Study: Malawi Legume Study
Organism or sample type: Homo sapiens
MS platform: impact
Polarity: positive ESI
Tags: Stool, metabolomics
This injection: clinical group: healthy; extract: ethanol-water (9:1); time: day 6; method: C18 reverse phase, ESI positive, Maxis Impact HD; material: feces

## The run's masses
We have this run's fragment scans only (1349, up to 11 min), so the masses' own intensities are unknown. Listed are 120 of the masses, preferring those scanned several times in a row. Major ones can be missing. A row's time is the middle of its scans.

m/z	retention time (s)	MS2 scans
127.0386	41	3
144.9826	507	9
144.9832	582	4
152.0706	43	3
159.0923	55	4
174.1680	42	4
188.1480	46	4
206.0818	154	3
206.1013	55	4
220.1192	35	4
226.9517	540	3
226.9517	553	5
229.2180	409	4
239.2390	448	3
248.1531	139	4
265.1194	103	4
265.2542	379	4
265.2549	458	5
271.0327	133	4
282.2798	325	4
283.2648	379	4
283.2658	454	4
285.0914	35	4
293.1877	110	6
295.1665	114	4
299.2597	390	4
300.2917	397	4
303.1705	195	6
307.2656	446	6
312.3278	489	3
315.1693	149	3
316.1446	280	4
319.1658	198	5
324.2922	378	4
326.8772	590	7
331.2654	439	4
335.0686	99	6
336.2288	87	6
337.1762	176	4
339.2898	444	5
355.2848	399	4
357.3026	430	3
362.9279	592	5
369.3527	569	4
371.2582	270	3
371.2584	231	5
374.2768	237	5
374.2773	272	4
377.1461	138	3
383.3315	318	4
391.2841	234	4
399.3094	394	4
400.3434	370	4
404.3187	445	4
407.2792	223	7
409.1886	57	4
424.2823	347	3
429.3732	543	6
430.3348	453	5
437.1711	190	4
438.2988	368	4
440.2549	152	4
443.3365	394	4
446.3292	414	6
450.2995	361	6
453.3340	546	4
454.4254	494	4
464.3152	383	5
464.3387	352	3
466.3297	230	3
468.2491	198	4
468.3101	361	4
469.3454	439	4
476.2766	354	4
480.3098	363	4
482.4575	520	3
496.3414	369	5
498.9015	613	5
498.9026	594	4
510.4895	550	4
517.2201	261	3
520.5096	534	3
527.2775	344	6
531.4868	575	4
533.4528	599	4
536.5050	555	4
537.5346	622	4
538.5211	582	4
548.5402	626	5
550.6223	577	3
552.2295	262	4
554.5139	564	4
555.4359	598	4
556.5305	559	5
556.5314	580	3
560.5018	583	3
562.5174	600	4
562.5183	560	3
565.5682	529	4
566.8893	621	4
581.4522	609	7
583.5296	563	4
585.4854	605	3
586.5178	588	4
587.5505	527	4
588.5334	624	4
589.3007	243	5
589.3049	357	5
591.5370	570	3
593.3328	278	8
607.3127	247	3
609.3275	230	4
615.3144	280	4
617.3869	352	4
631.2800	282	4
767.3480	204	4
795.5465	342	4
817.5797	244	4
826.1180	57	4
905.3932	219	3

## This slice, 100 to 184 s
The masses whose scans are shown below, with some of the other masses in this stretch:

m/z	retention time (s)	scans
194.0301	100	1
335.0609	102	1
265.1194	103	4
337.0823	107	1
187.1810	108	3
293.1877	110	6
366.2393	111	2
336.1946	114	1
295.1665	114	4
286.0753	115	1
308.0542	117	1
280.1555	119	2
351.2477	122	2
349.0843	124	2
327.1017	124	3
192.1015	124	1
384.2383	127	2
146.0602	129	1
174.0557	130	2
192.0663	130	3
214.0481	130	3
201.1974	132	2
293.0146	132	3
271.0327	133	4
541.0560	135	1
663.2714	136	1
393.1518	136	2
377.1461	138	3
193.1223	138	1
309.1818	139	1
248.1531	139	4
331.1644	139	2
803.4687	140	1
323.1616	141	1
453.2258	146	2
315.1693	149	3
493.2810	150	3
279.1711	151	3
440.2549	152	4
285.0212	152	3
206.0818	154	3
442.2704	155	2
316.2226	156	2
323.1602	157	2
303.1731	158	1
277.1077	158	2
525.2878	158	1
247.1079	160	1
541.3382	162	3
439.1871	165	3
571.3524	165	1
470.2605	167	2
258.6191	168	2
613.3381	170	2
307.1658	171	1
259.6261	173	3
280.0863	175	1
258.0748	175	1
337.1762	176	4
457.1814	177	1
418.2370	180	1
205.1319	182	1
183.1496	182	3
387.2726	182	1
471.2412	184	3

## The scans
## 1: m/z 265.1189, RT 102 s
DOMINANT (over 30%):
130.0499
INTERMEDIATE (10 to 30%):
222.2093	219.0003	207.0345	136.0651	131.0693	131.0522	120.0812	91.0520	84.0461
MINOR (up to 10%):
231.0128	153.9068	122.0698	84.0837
[M+H]+ of C13H16N2O4; a weak lead is Phenylacetylglutamine, NC(=O)CCC(NC(=O)Cc1ccccc1)C(=O)O or something close to it. Estimated probability 0.68. Likely class: Carboxylic acids and derivatives.
Peak formulas, by exact mass:
m/z 84.0461 C4H6NO+
m/z 120.0812 C8H10N+
m/z 130.0499 C5H8NO3+
m/z 131.0693 C6H11O3+
Candidates for C13H16N2O4 [M+H]+, with the chance of each:
Phenylacetylglutamine, NC(=O)CCC(NC(=O)Cc1ccccc1)C(=O)O 36%
none of these 64%

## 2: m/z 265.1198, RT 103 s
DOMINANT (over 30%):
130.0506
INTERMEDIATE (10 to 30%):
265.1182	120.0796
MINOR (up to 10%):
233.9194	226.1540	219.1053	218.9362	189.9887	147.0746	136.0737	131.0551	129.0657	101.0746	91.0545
[M+H]+ of C13H16N2O4; best candidate, uncertain: Phenylacetylglutamine, NC(=O)CCC(NC(=O)Cc1ccccc1)C(=O)O. Estimated probability 0.56. Likely class: Carboxylic acids and derivatives.
Peak formulas, by exact mass:
m/z 91.0545 C7H7+
m/z 120.0796 C8H10N+
m/z 129.0657 C5H9N2O2+
m/z 130.0506 C5H8NO3+
m/z 265.1182 C13H17N2O4+ (precursor)
Candidates for C13H16N2O4 [M+H]+, with the chance of each:
Phenylacetylglutamine, NC(=O)CCC(NC(=O)Cc1ccccc1)C(=O)O 56%
none of these 44%

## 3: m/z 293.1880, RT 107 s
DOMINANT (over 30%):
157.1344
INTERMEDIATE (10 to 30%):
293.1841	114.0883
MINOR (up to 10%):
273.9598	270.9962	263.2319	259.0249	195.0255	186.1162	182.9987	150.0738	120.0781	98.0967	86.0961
C16H25N2O3+; most likely C16H24N2O3 as [M+H]+. No structure assigned. A better scan would help confirm this. Estimated probability 0.79.
Peak formulas, by exact mass:
m/z 86.0961 C5H12N+
m/z 98.0967 C6H12N+
m/z 157.1344 C8H17N2O+
m/z 293.1841 C16H25N2O3+ (precursor)

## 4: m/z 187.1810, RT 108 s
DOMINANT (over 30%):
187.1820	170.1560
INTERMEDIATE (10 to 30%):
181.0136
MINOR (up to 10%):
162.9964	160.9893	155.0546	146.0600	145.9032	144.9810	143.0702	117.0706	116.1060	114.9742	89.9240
C10H23N2O+; most likely C10H22N2O as [M+H]+. No structure assigned. Estimated probability 0.75.
Peak formulas, by exact mass:
m/z 116.1060 C6H14NO+ (C4H9N lost)
m/z 170.1560 C10H20NO+ (NH3 lost)
m/z 187.1820 C10H23N2O+ (precursor)

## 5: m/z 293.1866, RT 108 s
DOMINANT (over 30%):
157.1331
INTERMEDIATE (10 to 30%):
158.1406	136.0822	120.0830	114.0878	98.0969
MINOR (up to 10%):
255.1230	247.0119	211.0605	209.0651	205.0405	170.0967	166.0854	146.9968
Tentative composition C16H25N2O3+. Estimated probability 0.57.
Peak formulas, by exact mass:
m/z 98.0969 C6H12N+
m/z 157.1331 C8H17N2O+
m/z 166.0854 C9H12NO2+
Candidates for C16H24N2O3 [M+H]+, with the chance of each:
COc1cc(CNC(=O)CCN2CCCCC2)ccc1O 13%
none of these 87%

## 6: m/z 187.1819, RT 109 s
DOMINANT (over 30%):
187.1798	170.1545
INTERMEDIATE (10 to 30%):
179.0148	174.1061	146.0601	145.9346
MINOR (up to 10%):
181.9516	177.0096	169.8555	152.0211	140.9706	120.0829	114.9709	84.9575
Ion formula C10H23N2O+; adduct and structure open. A better scan would help confirm this.

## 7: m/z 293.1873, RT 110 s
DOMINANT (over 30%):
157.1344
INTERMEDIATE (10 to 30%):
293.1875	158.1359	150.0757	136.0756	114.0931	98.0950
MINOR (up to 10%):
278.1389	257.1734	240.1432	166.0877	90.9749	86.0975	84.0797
C16H25N2O3+; most likely C16H24N2O3 as [M+H]+. No structure assigned. Estimated probability 0.85.
Peak formulas, by exact mass:
m/z 84.0797 C5H10N+
m/z 114.0931 C6H12NO+
m/z 136.0756 C8H10NO+
m/z 157.1344 C8H17N2O+
m/z 166.0877 C9H12NO2+
m/z 293.1875 C16H25N2O3+ (precursor)

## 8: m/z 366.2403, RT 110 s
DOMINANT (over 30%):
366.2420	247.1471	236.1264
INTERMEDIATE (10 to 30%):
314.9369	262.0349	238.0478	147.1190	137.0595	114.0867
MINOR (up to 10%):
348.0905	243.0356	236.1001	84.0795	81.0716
Ion formula C19H32N3O4+; adduct and structure open. A better scan would help confirm this.

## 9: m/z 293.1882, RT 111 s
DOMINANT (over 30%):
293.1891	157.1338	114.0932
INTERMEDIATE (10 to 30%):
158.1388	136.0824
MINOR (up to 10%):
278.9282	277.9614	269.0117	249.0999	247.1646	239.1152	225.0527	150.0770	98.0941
C16H25N2O3+; most likely C16H24N2O3 as [M+H]+. No structure assigned. A better scan would help confirm this. Estimated probability 0.79.
Peak formulas, by exact mass:
m/z 157.1338 C8H17N2O+
m/z 293.1891 C16H25N2O3+ (precursor)

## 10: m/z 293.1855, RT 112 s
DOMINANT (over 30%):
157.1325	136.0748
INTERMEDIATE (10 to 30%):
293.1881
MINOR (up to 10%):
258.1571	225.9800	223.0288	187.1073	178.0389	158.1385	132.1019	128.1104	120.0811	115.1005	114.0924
C16H25N2O3+; most likely C16H24N2O3 as [M+H]+. No structure assigned. A better scan would help confirm this. Estimated probability 0.79.
Peak formulas, by exact mass:
m/z 114.0924 C6H12NO+
m/z 120.0811 C8H10N+
m/z 132.1019 C6H14NO2+
m/z 136.0748 C8H10NO+
m/z 157.1325 C8H17N2O+
m/z 187.1073 C8H15N2O3+
m/z 293.1881 C16H25N2O3+ (precursor)

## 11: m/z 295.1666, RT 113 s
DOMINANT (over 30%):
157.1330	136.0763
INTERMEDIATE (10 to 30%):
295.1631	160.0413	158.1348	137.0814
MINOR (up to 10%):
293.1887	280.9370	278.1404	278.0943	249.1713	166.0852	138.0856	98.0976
[M+H]+ of C15H22N2O4; a weak lead is H-Tyr-Ile-OH, CCC(C)C(NC(=O)C(N)Cc1ccc(O)cc1)C(=O)O or something close to it. Estimated probability 0.58. Likely class: Carboxylic acids and derivatives.
Peak formulas, by exact mass:
m/z 98.0976 C6H12N+
m/z 136.0763 C8H10NO+
m/z 157.1330 C8H17N2O+
m/z 166.0852 C9H12NO2+
m/z 278.1404 C15H20NO4+ (NH3 lost)
m/z 295.1631 C15H23N2O4+ (precursor)
Candidates for C15H22N2O4 [M+H]+, with the chance of each:
H-Tyr-Ile-OH, CCC(C)C(NC(=O)C(N)Cc1ccc(O)cc1)C(=O)O 9%
H-Tyr-Leu-OH, CC(C)CC(NC(=O)C(N)Cc1ccc(O)cc1)C(=O)O 3%
none of these 88%

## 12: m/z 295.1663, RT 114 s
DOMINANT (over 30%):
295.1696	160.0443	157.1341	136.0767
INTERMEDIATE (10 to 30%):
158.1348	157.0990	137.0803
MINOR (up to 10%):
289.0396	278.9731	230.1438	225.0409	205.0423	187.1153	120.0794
C15H23N2O4+; most likely C15H22N2O4 as [M+H]+. No structure assigned. Estimated probability 0.80. Likely class: Carboxylic acids and derivatives.
Peak formulas, by exact mass:
m/z 136.0767 C8H10NO+
m/z 157.0990 C7H13N2O2+
m/z 157.1341 C8H17N2O+

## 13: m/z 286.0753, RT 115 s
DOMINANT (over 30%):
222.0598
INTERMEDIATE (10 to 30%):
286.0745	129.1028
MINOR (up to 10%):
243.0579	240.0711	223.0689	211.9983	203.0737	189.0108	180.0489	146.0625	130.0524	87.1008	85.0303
C12H16NO5S+; most likely C12H15NO5S as [M+H]+. No structure assigned. Estimated probability 0.78.
Peak formulas, by exact mass:
m/z 146.0625 C6H12NOS+
m/z 180.0489 C9H10NOS+
m/z 203.0737 C9H15O3S+ (C3HNO2 lost)
m/z 222.0598 C11H12NO2S+ (CH2O2 + H2O lost)
m/z 240.0711 C11H14NO3S+ (CH2O2 lost)
m/z 286.0745 C12H16NO5S+ (precursor)

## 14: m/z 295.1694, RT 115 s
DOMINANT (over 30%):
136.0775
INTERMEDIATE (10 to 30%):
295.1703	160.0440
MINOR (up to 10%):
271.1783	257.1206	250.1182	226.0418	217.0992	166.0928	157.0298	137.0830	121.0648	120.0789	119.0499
Tentative formulas, best first: C12H27N2O4S+, score 0.15.

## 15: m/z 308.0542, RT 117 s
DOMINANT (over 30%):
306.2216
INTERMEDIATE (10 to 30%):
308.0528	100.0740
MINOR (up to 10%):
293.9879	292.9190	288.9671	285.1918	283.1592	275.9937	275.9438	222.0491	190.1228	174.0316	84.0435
Tentative composition C12H15NNaO5S+. This ion alone may not settle the call. Much of the strong signal is not assigned to this ion.

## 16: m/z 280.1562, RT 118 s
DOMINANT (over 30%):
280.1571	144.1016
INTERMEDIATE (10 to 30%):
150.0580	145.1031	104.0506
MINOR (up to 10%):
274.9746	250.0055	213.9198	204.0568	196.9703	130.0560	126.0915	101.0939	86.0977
Tentative composition C15H22NO4+. A better scan would help confirm this. Estimated probability 0.69.
Peak formulas, by exact mass:
m/z 86.0977 C5H12N+
m/z 104.0506 C7H6N+
m/z 126.0915 C7H12NO+
m/z 144.1016 C7H14NO2+
m/z 280.1571 C15H22NO4+ (precursor)
Candidates for C15H22NO4 [M]+, with the chance of each:
Feruloylcholine, COc1cc(C=CC(=O)OCC[N+](C)(C)C)ccc1O 20%
COc1ccc(C=CC(=O)OCC[N+](C)(C)C)cc1O 15%
none of these 65%

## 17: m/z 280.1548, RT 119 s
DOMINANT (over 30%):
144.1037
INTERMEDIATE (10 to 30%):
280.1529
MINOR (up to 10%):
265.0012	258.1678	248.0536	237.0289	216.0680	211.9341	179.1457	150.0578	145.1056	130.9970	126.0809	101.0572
Tentative composition C15H22NO4+. A better scan would help confirm this. Estimated probability 0.75.
Peak formulas, by exact mass:
m/z 144.1037 C7H14NO2+
m/z 280.1529 C15H22NO4+ (precursor)
Candidates for C15H22NO4 [M]+, with the chance of each:
Feruloylcholine, COc1cc(C=CC(=O)OCC[N+](C)(C)C)ccc1O 23%
COc1ccc(C=CC(=O)OCC[N+](C)(C)C)cc1O 18%
none of these 59%

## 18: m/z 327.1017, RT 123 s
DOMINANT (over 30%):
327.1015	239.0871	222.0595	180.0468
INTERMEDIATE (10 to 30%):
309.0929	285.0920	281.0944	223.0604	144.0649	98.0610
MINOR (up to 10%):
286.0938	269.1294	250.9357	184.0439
Tentative formulas, best first: C14H19N2O5S+, score 0.73. Top candidate: [M+H]+ of C14H18N2O5S. Assuming C14H19N2O5S+: fragment formulas: 309.0929 C14H17N2O4S+, 285.0920 C12H17N2O4S+, 281.0944 C13H17N2O3S+, 239.0871 C11H15N2O2S+, 222.0595 C11H12NO2S+, 184.0439 C8H10NO2S+, 180.0468 C9H10NOS+, 144.0649 C6H10NO3+, 98.0610 C5H8NO+. Precursor loses H2O to 309.0929, C2H2O to 285.0920, CH2O2 to 281.0944.

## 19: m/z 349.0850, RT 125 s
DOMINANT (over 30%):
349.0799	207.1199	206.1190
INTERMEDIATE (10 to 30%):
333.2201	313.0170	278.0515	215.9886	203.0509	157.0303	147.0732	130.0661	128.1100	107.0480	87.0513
Small ions: 130.0661 C9H8N+.

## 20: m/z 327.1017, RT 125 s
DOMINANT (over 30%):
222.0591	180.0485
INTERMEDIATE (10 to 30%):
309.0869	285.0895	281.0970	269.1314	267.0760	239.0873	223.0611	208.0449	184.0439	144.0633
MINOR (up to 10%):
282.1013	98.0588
Precursor loses C2H2O to 285.0895, CH2O2 to 281.0970.

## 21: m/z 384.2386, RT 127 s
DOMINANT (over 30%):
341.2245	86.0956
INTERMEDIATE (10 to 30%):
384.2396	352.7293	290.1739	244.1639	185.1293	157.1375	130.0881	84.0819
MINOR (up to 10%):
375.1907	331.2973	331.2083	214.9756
Small ions: 86.0956 C5H12N+, 84.0819 C5H10N+. Commonly read as 86.0956 (leucine or isoleucine immonium), though other structures fit.

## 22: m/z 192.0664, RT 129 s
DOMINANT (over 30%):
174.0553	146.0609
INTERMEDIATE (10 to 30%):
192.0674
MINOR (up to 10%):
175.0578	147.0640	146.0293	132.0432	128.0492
Likely (2-oxo-2,3-dihydro-1H-indol-3-yl)acetic acid, O=C(O)CC1C(O)=Nc2ccccc21 (C10H9NO3, [M+H]+). Estimated probability 0.78. Likely class: Indoles and derivatives.
Peak formulas, by exact mass:
m/z 128.0492 C9H6N+ (CH2O2 + H2O lost)
m/z 146.0609 C9H8NO+ (CH2O2 lost)
m/z 174.0553 C10H8NO2+ (H2O lost)
m/z 192.0674 C10H10NO3+ (precursor)
Candidates for C10H9NO3 [M+H]+, with the chance of each:
(2-oxo-2,3-dihydro-1H-indol-3-yl)acetic acid, O=C(O)CC1C(O)=Nc2ccccc21 78%
4-hydroxy-1,2-dihydroquinoline-2-carboxylic acid, O=C(O)C1C=C(O)c2ccccc2N1 3%
none of these 19%

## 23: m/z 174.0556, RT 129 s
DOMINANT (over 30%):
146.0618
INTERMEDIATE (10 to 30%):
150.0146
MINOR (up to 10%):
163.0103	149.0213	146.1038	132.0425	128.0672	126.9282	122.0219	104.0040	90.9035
Appears at about the same time as scan 22, and the two masses fit one molecule, C10H9NO3, as [M+H]+ there and [M+H-H2O]+ here. So this ion is probably C10H8NO2+.
Peak formulas, by exact mass:
m/z 146.0618 C9H8NO+ (CO lost)
Candidates, with the chance of each:
(2-oxo-2,3-dihydro-1H-indol-3-yl)acetic acid, O=C(O)CC1C(O)=Nc2ccccc21 as [M+H-H2O]+ 23%
N-Phenylmaleimide, O=C1C=CC(=O)N1c1ccccc1 as [M+H]+ 4%
none of these 73%

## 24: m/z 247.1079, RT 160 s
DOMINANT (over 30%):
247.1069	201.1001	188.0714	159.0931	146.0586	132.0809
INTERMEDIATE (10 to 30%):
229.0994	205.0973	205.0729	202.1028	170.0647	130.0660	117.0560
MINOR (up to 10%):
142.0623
Likely N-Acetyltryptophan, CC(=O)NC(Cc1c[nH]c2ccccc12)C(=O)O (C13H14N2O3, [M+H]+). Estimated probability 0.84. Likely class: Carboxylic acids and derivatives.
Peak formulas, by exact mass:
m/z 117.0560 C5H9O3+
m/z 130.0660 C9H8N+ indolylmethyl (quinolinium)
m/z 132.0809 C9H10N+
m/z 159.0931 C10H11N2+ tryptophan immonium
m/z 188.0714 C11H10NO2+ (C2H5NO lost)
m/z 205.0973 C11H13N2O2+ (C2H2O lost)
m/z 229.0994 C13H13N2O2+ (H2O lost)
m/z 247.1069 C13H15N2O3+ (precursor)
Candidates for C13H14N2O3 [M+H]+, with the chance of each:
N-Acetyltryptophan, CC(=O)NC(Cc1c[nH]c2ccccc12)C(=O)O 84%
none of these 16%

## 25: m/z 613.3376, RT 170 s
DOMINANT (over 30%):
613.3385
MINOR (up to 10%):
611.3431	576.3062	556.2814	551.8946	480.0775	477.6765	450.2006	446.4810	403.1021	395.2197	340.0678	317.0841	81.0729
Tentative composition C26H54NaO14+. This ion alone may not settle the call.

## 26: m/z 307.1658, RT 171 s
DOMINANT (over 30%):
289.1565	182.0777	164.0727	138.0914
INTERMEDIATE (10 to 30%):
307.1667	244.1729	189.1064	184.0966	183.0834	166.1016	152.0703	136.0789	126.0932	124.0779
Ion formula C16H23N2O4+; adduct and structure open. A better scan would help confirm this. Much of the strong signal is not assigned to this ion.

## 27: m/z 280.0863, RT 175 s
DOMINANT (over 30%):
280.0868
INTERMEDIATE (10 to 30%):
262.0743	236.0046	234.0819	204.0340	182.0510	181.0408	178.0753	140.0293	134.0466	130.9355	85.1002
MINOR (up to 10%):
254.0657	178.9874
Tentative composition C11H14N5O2S+. Estimated probability 0.58.
Peak formulas, by exact mass:
m/z 134.0466 C5H4N5+
m/z 182.0510 C6H8N5S+ (C5H6O2 lost)
m/z 204.0340 C8H6N5S+ (C3H8O2 lost)
m/z 234.0819 C10H12N5S+ (CH2O2 lost)
m/z 262.0743 C11H12N5OS+ (H2O lost)
m/z 280.0868 C11H14N5O2S+ (precursor)
Candidates for C11H13N5O2S [M+H]+, with the chance of each:
CSc1nc(NCC=C(C)C(=O)O)c2[nH]cnc2n1 (in silico) 11%
none of these 89%

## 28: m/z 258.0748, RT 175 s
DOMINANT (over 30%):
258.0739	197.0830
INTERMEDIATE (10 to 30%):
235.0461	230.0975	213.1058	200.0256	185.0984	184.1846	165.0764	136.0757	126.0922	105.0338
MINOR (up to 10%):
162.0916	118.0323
Tentative composition C12H13NNaO4+. This ion alone may not settle the call. Estimated probability 0.72.
Peak formulas, by exact mass:
m/z 105.0338 C7H5O+
m/z 136.0757 C8H10NO+
m/z 162.0916 C10H12NO+ (C2HNaO3 lost)
m/z 258.0739 C12H13NNaO4+ (precursor)

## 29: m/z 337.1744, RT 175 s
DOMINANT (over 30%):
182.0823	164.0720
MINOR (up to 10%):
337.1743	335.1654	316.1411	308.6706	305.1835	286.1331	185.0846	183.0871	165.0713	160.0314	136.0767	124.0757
C17H25N2O5+; most likely C17H24N2O5 as [M+H]+. No structure assigned. A better scan would help confirm this. Estimated probability 0.71.
Peak formulas, by exact mass:
m/z 136.0767 C8H10NO+
m/z 164.0720 C9H10NO2+
m/z 165.0713 C13H9+
m/z 182.0823 C9H12NO3+
m/z 337.1743 C17H25N2O5+ (precursor)

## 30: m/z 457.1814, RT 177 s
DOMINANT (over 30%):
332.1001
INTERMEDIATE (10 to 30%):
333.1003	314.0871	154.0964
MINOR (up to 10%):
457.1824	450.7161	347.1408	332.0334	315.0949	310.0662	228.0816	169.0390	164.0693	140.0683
No annotation.

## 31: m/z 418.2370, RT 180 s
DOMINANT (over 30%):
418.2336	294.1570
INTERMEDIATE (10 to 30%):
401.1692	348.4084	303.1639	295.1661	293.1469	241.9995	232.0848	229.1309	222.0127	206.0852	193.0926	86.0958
C23H28N7O+; most likely C23H27N7O as [M+H]+. No structure assigned. A better scan would help confirm this. Estimated probability 0.70.
Peak formulas, by exact mass:
m/z 86.0958 C5H12N+
m/z 295.1661 C16H19N6+
m/z 303.1639 C19H19N4+
m/z 418.2336 C23H28N7O+ (precursor)
Candidates for C23H27N7O [M+H]+, with the chance of each:
O=C1NCC2(CCCC2)n2c1cc1cnc(Nc3ccc(N4CCCCC4)cn3)nc12 13%
[C-]#[N+]c1c(C2CCNCC2)cc(Nc2cc(C)[nH]n2)nc1NCCOc1ccccc1 5%
none of these 82%

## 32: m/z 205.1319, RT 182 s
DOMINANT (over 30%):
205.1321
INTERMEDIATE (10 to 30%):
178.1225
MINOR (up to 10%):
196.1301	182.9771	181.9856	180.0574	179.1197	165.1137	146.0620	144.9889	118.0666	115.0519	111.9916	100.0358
Ion formula C10H18N2NaO+; adduct and structure open. A better scan would help confirm this.

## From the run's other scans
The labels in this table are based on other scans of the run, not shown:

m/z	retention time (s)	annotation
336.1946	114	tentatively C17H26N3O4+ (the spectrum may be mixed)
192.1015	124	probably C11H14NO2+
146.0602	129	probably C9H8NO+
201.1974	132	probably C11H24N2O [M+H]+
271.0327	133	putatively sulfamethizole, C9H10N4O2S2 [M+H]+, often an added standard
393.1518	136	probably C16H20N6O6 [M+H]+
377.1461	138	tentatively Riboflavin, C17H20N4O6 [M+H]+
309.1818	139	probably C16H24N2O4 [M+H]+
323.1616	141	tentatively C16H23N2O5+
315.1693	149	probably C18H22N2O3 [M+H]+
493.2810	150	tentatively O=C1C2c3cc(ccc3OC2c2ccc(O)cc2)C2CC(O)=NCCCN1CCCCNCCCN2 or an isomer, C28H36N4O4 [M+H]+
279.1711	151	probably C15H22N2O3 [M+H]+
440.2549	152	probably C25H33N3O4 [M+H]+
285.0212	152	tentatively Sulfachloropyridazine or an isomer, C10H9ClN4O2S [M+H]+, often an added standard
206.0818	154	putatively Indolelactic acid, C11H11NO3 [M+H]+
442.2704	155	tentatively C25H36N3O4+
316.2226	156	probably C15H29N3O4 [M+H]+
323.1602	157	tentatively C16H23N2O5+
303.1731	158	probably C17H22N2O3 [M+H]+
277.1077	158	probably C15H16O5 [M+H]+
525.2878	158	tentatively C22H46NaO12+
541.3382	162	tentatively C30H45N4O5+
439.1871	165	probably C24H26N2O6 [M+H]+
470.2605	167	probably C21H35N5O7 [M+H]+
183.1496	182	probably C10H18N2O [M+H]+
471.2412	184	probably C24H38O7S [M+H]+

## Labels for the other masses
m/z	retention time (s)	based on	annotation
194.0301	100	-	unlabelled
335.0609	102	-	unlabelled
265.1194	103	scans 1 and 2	tentatively Phenylacetylglutamine or an isomer, C13H16N2O4 [M+H]+
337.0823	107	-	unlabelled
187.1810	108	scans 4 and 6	probably C10H22N2O [M+H]+
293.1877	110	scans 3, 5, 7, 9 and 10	probably C16H24N2O3 [M+H]+
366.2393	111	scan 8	probably C19H32N3O4+
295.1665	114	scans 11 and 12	tentatively H-Tyr-Ile-OH or an isomer, C15H22N2O4 [M+H]+
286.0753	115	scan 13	probably C12H15NO5S [M+H]+
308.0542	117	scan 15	tentatively C12H15NNaO5S+ (the spectrum may be mixed)
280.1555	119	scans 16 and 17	tentatively C15H22NO4+
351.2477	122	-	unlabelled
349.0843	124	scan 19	unlabelled
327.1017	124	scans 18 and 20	unlabelled
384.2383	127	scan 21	unlabelled
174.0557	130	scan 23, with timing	probably [M+H-H2O]+ of the molecule that gives 192.0663 (likely (2-oxo-2,3-dihydro-1H-indol-3-yl)acetic acid)
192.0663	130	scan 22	likely (2-oxo-2,3-dihydro-1H-indol-3-yl)acetic acid, C10H9NO3 [M+H]+
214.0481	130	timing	probably [M+Na]+ of the molecule that gives 192.0663 (likely (2-oxo-2,3-dihydro-1H-indol-3-yl)acetic acid)
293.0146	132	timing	probably [M+Na]+ of the molecule that gives 271.0327 (putatively sulfamethizole), often an added standard
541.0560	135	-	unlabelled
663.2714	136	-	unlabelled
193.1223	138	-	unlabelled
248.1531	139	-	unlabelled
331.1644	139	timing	probably [M+Na]+ of the molecule that gives 309.1818 (C16H24N2O4)
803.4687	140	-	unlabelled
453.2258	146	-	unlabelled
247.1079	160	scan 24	likely N-Acetyltryptophan, C13H14N2O3 [M+H]+
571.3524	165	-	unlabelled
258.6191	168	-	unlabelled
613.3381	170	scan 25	tentatively C26H54NaO14+
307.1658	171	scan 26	probably C16H23N2O4+ (the spectrum may be mixed)
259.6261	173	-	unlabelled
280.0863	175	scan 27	tentatively C11H14N5O2S+
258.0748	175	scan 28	tentatively C12H13NNaO4+
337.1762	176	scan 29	probably C17H24N2O5 [M+H]+
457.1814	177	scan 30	unlabelled
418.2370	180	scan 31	probably C23H27N7O [M+H]+
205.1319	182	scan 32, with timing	probably [M+Na]+ of the molecule that gives 183.1496 (C10H18N2O)
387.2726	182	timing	probably [2M+Na]+ of the molecule that gives 183.1496 (C10H18N2O)

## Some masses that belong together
- At 130 s, 3 masses probably come from one molecule, likely (2-oxo-2,3-dihydro-1H-indol-3-yl)acetic acid (C10H9NO3): 192.0663 [M+H]+, 214.0481 [M+Na]+ and 174.0557 [M+H-H2O]+.
- At 133 s, 2 masses probably come from one molecule, putatively sulfamethizole (C9H10N4O2S2), often an added standard: 271.0327 [M+H]+ and 293.0146 [M+Na]+.
- At 139 s, 2 masses probably come from one molecule, C16H24N2O4: 309.1818 [M+H]+ and 331.1644 [M+Na]+.
- At 182 s, 3 masses probably come from one molecule, C10H18N2O: 183.1496 [M+H]+, 205.1319 [M+Na]+ and 387.2726 [2M+Na]+.